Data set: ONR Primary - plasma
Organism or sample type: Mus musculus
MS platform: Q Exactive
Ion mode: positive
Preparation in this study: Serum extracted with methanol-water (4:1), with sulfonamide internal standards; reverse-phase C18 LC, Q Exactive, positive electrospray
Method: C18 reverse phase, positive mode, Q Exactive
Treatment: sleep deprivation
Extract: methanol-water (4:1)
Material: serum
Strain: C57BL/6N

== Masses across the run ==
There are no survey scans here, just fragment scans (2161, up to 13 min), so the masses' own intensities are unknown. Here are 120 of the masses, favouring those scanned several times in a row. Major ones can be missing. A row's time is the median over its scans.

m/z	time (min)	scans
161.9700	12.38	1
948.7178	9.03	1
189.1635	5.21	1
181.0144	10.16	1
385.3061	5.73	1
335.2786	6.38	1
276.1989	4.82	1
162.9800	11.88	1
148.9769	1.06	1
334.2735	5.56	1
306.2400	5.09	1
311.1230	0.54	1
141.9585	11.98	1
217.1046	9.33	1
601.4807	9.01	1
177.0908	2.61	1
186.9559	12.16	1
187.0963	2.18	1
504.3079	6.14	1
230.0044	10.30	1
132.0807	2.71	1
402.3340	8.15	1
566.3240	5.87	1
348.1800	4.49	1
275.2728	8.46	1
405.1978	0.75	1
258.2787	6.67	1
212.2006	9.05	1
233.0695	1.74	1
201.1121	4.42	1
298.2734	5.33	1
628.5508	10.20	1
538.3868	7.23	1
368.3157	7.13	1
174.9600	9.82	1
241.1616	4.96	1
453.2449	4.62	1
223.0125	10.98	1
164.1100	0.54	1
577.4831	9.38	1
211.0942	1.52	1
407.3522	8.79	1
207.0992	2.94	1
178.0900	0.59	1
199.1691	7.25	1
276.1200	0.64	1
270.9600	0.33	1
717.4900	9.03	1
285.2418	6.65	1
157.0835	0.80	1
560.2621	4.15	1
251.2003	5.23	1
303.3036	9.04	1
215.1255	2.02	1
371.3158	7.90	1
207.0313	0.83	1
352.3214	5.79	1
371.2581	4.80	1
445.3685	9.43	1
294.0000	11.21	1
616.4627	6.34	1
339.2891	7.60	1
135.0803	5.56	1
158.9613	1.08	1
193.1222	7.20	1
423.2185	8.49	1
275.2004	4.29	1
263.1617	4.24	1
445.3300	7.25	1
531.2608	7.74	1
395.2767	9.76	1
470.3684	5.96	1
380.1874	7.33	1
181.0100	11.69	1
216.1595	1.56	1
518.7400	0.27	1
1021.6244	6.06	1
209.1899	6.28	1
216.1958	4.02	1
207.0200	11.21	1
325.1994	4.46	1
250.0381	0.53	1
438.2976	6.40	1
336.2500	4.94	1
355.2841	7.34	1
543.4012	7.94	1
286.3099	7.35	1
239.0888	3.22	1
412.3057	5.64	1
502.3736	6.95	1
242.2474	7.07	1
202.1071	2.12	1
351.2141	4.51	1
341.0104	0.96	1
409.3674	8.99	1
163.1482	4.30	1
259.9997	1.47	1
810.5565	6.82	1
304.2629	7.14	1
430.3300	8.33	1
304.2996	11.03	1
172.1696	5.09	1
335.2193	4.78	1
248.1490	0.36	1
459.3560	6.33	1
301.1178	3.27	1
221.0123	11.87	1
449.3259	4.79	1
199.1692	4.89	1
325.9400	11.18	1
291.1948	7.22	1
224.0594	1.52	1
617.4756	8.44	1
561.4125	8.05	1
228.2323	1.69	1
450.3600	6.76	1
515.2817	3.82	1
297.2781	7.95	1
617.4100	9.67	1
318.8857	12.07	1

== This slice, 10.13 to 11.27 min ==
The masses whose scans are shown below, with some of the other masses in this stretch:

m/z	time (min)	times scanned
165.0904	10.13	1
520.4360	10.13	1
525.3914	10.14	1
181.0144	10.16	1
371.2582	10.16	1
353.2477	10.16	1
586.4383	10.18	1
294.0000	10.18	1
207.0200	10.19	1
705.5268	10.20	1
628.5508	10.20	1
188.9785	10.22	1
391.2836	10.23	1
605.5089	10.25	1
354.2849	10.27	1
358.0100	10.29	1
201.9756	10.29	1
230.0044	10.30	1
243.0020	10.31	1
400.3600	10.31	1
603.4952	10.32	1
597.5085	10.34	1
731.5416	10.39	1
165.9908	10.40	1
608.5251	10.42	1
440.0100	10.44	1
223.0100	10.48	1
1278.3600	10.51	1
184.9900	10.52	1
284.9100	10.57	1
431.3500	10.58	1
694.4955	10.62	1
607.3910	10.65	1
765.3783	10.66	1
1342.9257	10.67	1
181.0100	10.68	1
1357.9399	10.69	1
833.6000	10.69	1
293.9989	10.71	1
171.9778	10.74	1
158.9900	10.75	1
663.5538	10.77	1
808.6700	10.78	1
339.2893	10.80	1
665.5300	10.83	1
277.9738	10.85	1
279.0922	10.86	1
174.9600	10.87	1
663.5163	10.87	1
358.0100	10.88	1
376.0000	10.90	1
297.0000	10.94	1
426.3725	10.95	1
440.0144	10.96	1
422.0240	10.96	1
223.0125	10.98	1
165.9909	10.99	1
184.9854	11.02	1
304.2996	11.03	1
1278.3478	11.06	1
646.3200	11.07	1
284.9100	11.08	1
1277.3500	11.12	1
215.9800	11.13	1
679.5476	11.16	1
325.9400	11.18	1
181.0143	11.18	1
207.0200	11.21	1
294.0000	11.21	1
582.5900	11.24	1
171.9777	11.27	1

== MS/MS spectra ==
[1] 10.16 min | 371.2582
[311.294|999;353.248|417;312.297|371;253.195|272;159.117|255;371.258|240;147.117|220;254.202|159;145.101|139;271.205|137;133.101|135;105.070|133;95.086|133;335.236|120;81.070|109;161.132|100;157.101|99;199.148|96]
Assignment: Composition C24H35O3+; not identified further.
Peaks: 371.258: C24H35O3+ precursor | 353.248: C24H33O2+ (H2O lost) | 335.236: C24H31O+ (2 H2O lost) | 271.205: C19H27O+ | 254.202: C19H26+• | 253.195: C19H25+ | 199.148: C15H19+ | 161.132: C12H17+ | 159.117: C12H15+ | 157.101: C12H13+ | 147.117: C11H15+ | 145.101: C11H13+ | 133.101: C10H13+ | 105.070: C8H9+ | 95.086: C7H11+ | 81.070: C6H9+

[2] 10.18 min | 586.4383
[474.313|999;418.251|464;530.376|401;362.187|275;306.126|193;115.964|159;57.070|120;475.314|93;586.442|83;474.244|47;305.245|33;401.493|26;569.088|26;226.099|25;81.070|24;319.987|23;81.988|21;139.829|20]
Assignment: Likely formula C36H60NO3P ([M+H]+, ion C36H61NO3P+). Class: Benzene and substituted derivatives.
Chance of each structure for C36H60NO3P [M+H]+: CCCCN(CCCC)P(=O)(Oc1ccc(C(C)(C)C)cc1C(C)(C)C)Oc1ccc(C(C)(C)C)cc1C(C)(C)C (in silico): 11% | CC(C)(C)c1cc(C(C)(C)C)c(OP(N)(=O)Oc2c(C(C)(C)C)cc(C(C)(C)C)cc2C(C)(C)C)c(C(C)(C)C)c1 (in silico): 3% | not listed: 86%
Peaks: 586.442: C36H61NO3P+ precursor | 530.376: C32H53NO3P+ (C4H8 lost) | 474.313: C28H45NO3P+ | 418.251: C24H37NO3P+ | 362.187: C20H29NO3P+ | 306.126: C16H21NO3P+ | 57.070: C4H9+

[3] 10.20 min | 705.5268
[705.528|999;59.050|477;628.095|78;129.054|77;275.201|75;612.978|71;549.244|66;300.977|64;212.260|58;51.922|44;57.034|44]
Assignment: Low-mass fragments fit 59.050 C3H7O+, 57.034 C3H5O+.

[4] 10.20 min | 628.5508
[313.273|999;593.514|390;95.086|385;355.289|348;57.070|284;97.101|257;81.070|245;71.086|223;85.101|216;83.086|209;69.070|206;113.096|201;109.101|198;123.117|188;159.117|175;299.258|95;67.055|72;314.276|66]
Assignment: Tentative composition C37H74NO6+.
Peaks: 593.514: C37H69O5+ (H2O + NH3 lost) | 313.273: C19H37O3+ | 299.258: C18H35O3+ | 159.117: C12H15+ | 123.117: C9H15+ | 113.096: C7H13O+ | 109.101: C8H13+ | 97.101: C7H13+ | 95.086: C7H11+ | 85.101: C6H13+ | 83.086: C6H11+ | 81.070: C6H9+ | 71.086: C5H11+ | 69.070: C5H9+ | 67.055: C5H7+ | 57.070: C4H9+

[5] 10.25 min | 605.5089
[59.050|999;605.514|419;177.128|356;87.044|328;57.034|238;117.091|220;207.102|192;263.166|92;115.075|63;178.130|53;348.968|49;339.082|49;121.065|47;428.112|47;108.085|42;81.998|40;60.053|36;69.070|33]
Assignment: Low-mass fragments fit 117.091 C6H13O2+, 115.075 C6H11O2+, 87.044 C4H7O2+, 59.050 C3H7O+, 57.034 C3H5O+.

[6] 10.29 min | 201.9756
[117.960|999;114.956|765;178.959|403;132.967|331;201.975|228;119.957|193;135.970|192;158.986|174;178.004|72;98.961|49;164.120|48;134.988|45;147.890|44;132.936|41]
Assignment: Reads as inorganic or metal-containing ion.

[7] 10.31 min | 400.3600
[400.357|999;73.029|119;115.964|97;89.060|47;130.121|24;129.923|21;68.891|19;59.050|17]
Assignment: Low-mass fragments fit 89.060 C4H9O2+, 73.029 C3H5O2+. Often a marker: 89.060 (polyethylene glycol unit); isomers are possible.

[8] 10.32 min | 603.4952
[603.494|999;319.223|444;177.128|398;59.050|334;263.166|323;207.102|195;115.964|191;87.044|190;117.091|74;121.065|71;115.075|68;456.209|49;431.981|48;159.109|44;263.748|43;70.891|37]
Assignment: Low-mass fragments fit 121.065 C8H9O+, 117.091 C6H13O2+, 115.075 C6H11O2+, 87.044 C4H7O2+, 59.050 C3H7O+. Formula candidates: C36H68NaO5+, score 0.16.

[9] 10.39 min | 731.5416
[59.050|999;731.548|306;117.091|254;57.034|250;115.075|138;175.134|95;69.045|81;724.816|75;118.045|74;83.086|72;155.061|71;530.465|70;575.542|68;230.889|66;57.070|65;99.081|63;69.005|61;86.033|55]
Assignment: Low-mass fragments fit 117.091 C6H13O2+, 115.075 C6H11O2+, 83.086 C6H11+, 69.045 C3H5N2+, 59.050 C3H7O+, 57.070 C4H9+, 57.034 C3H5O+.

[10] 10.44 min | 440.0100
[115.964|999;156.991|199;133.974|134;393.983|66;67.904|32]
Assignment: Reads as inorganic or metal-containing ion.

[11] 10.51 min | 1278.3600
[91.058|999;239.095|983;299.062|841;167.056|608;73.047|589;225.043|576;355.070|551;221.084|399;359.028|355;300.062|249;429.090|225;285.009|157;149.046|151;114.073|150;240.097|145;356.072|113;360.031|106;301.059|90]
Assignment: Reads as siloxane background ion.

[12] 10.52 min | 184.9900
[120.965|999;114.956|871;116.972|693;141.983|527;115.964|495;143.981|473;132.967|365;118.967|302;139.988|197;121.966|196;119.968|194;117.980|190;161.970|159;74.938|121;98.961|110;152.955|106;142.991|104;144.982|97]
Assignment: Reads as inorganic or metal-containing ion.

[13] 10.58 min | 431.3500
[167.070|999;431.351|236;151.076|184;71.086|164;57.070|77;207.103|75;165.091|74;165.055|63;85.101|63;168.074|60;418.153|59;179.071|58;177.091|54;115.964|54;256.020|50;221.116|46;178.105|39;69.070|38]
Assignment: Tentative composition C28H47O3+.
Chance of each structure for C28H46O3 [M+H]+: CC(=CCC1=C(O)C(C)=C(C)C(=O)C1=O)CCCC(C)CCCC(C)CCCC(C)C: 14% | CC1=C(C)C2=C(CCC(C)(CCCC(C)CCCC(C)CCCC(C)C)O2)C(=O)C1=O: 14% | COC1=C(CC=C(C)CCCC(C)CCCC(C)CCCC(C)C)C(=O)C(C)=CC1=O: 4% | not listed: 68%
Peaks: 431.351: C28H47O3+ precursor | 221.116: C13H17O3+ | 207.103: C12H15O3+ | 179.071: C10H11O3+ | 177.091: C11H13O2+ | 167.070: C9H11O3+ | 165.091: C10H13O2+ | 165.055: C9H9O3+ | 151.076: C9H11O2+ | 85.101: C6H13+ | 71.086: C5H11+ | 57.070: C4H9+

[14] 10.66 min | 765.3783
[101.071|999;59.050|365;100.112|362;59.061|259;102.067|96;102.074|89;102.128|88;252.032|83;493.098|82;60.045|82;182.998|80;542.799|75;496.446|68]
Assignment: Low-mass fragments fit 102.128 C6H16N+, 101.071 C4H9N2O+, 100.112 C6H14N+, 60.045 C2H6NO+, 59.061 C2H7N2+, 59.050 C3H7O+.

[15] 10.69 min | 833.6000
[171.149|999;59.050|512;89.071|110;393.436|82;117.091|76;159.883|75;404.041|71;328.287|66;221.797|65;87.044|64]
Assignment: Low-mass fragments fit 171.149 C9H19N2O+, 117.091 C6H13O2+, 89.071 C3H9N2O+, 87.044 C4H7O2+, 59.050 C3H7O+.

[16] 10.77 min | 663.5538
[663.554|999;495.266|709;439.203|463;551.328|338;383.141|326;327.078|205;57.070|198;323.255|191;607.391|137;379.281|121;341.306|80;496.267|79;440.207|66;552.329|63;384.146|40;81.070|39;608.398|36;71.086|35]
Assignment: Low-mass fragments fit 81.070 C6H9+, 57.070 C4H9+.

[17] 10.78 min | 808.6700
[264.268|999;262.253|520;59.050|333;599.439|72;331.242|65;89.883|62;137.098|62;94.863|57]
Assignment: A weak lead: HexCer 42:3;O2, C48H89NO8, [M+H]+.
Peaks: 331.242: C25H31+ | 264.268: C18H34N+ | 262.253: C18H32N+ | 59.050: C3H7O+

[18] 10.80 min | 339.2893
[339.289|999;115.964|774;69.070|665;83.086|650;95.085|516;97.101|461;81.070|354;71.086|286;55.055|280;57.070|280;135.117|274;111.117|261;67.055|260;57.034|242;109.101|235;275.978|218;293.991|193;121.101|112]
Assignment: Composition C21H39O3+; not identified further. Class: Glycerolipids.
Peaks: 339.289: C21H39O3+ precursor | 135.117: C10H15+ | 121.101: C9H13+ | 111.117: C8H15+ | 109.101: C8H13+ | 97.101: C7H13+ | 95.085: C7H11+ | 83.086: C6H11+ | 81.070: C6H9+ | 71.086: C5H11+ | 69.070: C5H9+ | 67.055: C5H7+ | 57.070: C4H9+ | 57.034: C3H5O+ | 55.055: C4H7+

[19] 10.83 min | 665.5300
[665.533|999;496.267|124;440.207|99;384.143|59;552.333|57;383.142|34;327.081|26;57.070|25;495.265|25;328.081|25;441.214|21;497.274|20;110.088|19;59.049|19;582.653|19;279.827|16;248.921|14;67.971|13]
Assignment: Low-mass fragments fit 59.049 C3H7O+, 57.070 C4H9+.

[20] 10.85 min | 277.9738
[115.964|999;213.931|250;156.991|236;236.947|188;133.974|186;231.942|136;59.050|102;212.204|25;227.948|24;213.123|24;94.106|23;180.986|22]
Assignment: Reads as inorganic or metal-containing ion.

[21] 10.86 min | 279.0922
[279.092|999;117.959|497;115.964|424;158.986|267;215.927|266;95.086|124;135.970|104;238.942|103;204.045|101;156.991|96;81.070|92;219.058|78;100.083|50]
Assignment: No confident match or formula.

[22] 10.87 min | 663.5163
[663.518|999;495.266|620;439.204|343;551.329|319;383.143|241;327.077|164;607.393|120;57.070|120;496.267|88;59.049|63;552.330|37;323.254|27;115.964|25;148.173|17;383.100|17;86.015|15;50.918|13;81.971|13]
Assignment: Low-mass fragments fit 59.049 C3H7O+, 57.070 C4H9+.

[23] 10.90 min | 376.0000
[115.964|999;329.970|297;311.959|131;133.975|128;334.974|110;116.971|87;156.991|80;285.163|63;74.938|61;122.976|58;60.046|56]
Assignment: Reads as inorganic or metal-containing ion.

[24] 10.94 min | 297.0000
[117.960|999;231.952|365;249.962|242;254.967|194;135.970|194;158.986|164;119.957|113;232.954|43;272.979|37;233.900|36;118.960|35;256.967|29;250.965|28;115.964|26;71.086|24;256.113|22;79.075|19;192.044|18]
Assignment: Reads as inorganic or metal-containing ion.

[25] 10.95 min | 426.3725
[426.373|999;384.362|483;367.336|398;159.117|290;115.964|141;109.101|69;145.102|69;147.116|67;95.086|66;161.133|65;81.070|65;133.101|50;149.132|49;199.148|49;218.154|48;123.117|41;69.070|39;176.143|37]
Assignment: Tentative composition C29H48NO+. Class: Steroids and steroid derivatives.
Chance of each structure: CC(=O)NC1CCC2(C)C(=CC=C3C2CCC2(C)C3CCC2C(C)CCCC(C)C)C1 as [M+H]+: 7% | CC(=O)NC1CC2C3CCC(C(C)CCCC(C)C)C3(C)CCC2C2(C)CCC(O)CC12O as [M+H-2H2O]+: 4% | not listed: 89%
Peaks: 426.373: C29H48NO+ precursor | 384.362: C27H46N+ (C2H2O lost) | 367.336: C27H43+ (C2H5NO lost) | 218.154: C14H20NO+ | 199.148: C15H19+ | 176.143: C12H18N+ | 161.133: C12H17+ | 159.117: C12H15+ | 149.132: C11H17+ | 147.116: C11H15+ | 145.102: C11H13+ | 133.101: C10H13+ | 123.117: C9H15+ | 109.101: C8H13+ | 95.086: C7H11+ | 81.070: C6H9+ | 69.070: C5H9+

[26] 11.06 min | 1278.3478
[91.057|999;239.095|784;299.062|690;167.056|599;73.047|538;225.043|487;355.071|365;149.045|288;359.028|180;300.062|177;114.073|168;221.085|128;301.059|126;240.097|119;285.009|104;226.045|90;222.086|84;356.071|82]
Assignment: Reads as siloxane background ion.

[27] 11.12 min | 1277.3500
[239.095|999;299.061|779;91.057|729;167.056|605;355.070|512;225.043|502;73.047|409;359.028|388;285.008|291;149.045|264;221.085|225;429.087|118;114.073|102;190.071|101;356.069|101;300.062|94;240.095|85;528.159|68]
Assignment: Reads as siloxane background ion.

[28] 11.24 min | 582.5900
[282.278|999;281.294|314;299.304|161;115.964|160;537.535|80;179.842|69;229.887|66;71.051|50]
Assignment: Tentatively N-[2-(hexadecanoylamino)ethyl]octadecanamide, CCCCCCCCCCCCCCCCCC(=O)NCCNC(=O)CCCCCCCCCCCCCCC or a related isomer (C36H72N2O2, [M+NH4]+).
Peaks: 537.535: C34H69N2O2+ (C2H7N lost) | 282.278: C18H36NO+

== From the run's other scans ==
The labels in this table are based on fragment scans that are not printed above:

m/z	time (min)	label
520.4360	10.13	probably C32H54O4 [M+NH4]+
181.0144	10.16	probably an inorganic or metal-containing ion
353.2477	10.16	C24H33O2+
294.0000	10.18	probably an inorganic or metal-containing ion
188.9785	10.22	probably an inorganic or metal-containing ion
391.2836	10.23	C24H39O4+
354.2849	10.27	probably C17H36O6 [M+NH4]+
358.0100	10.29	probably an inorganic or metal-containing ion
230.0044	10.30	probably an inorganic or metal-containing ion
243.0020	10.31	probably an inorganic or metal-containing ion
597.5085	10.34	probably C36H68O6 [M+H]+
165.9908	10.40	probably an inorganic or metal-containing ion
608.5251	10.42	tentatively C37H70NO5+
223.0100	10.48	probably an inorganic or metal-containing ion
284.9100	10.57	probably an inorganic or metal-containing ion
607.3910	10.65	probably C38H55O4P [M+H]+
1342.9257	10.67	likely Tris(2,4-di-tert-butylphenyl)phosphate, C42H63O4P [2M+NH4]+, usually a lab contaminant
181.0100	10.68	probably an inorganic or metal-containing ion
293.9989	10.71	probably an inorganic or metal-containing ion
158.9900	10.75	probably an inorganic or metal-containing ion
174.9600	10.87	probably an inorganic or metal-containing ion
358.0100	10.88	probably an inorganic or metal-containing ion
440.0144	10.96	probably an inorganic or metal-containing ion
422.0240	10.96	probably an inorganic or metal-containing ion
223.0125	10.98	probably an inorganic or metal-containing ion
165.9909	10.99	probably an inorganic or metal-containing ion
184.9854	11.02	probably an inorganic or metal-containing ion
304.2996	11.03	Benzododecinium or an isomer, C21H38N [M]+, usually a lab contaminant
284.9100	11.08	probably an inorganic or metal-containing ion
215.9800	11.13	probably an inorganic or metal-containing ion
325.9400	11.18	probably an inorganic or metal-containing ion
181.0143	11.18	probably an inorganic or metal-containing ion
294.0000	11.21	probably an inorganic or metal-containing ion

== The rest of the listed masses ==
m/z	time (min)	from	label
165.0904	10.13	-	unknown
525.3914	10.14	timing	probably [M+Na]+ of the molecule that gives 520.4360 (C32H54O4)
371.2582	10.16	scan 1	C24H35O3+
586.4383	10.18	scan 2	probably C36H60NO3P [M+H]+
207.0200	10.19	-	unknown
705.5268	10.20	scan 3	unknown
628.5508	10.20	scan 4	tentatively C37H74NO6+
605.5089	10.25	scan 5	unknown
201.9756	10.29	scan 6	probably an inorganic or metal-containing ion
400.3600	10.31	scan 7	unknown
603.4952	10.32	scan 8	unknown
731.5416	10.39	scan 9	unknown
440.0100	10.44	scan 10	probably an inorganic or metal-containing ion
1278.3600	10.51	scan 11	probably a siloxane background ion
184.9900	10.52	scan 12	probably an inorganic or metal-containing ion
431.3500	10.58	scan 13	tentatively C28H47O3+
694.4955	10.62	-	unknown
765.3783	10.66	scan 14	unknown
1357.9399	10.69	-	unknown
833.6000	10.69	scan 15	unknown
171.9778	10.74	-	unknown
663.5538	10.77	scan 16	unknown
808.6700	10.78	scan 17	tentatively HexCer 42:3;O2, C48H89NO8 [M+H]+
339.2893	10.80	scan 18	C21H39O3+
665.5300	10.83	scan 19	unknown
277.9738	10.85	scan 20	probably an inorganic or metal-containing ion
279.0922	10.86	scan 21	unknown
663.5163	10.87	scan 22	unknown
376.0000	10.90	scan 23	probably an inorganic or metal-containing ion
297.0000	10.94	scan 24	probably an inorganic or metal-containing ion
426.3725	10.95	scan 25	tentatively C29H48NO+
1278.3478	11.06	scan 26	probably a siloxane background ion
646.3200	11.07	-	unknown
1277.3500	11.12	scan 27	probably a siloxane background ion
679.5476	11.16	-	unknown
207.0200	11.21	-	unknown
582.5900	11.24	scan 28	tentatively N-[2-(hexadecanoylamino)ethyl]octadecanamide or an isomer, C36H72N2O2 [M+NH4]+, usually a lab contaminant
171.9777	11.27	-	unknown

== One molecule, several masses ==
- At 10.13 min, 2 masses probably come from one molecule, C32H54O4: 520.4360 [M+NH4]+ and 525.3914 [M+Na]+.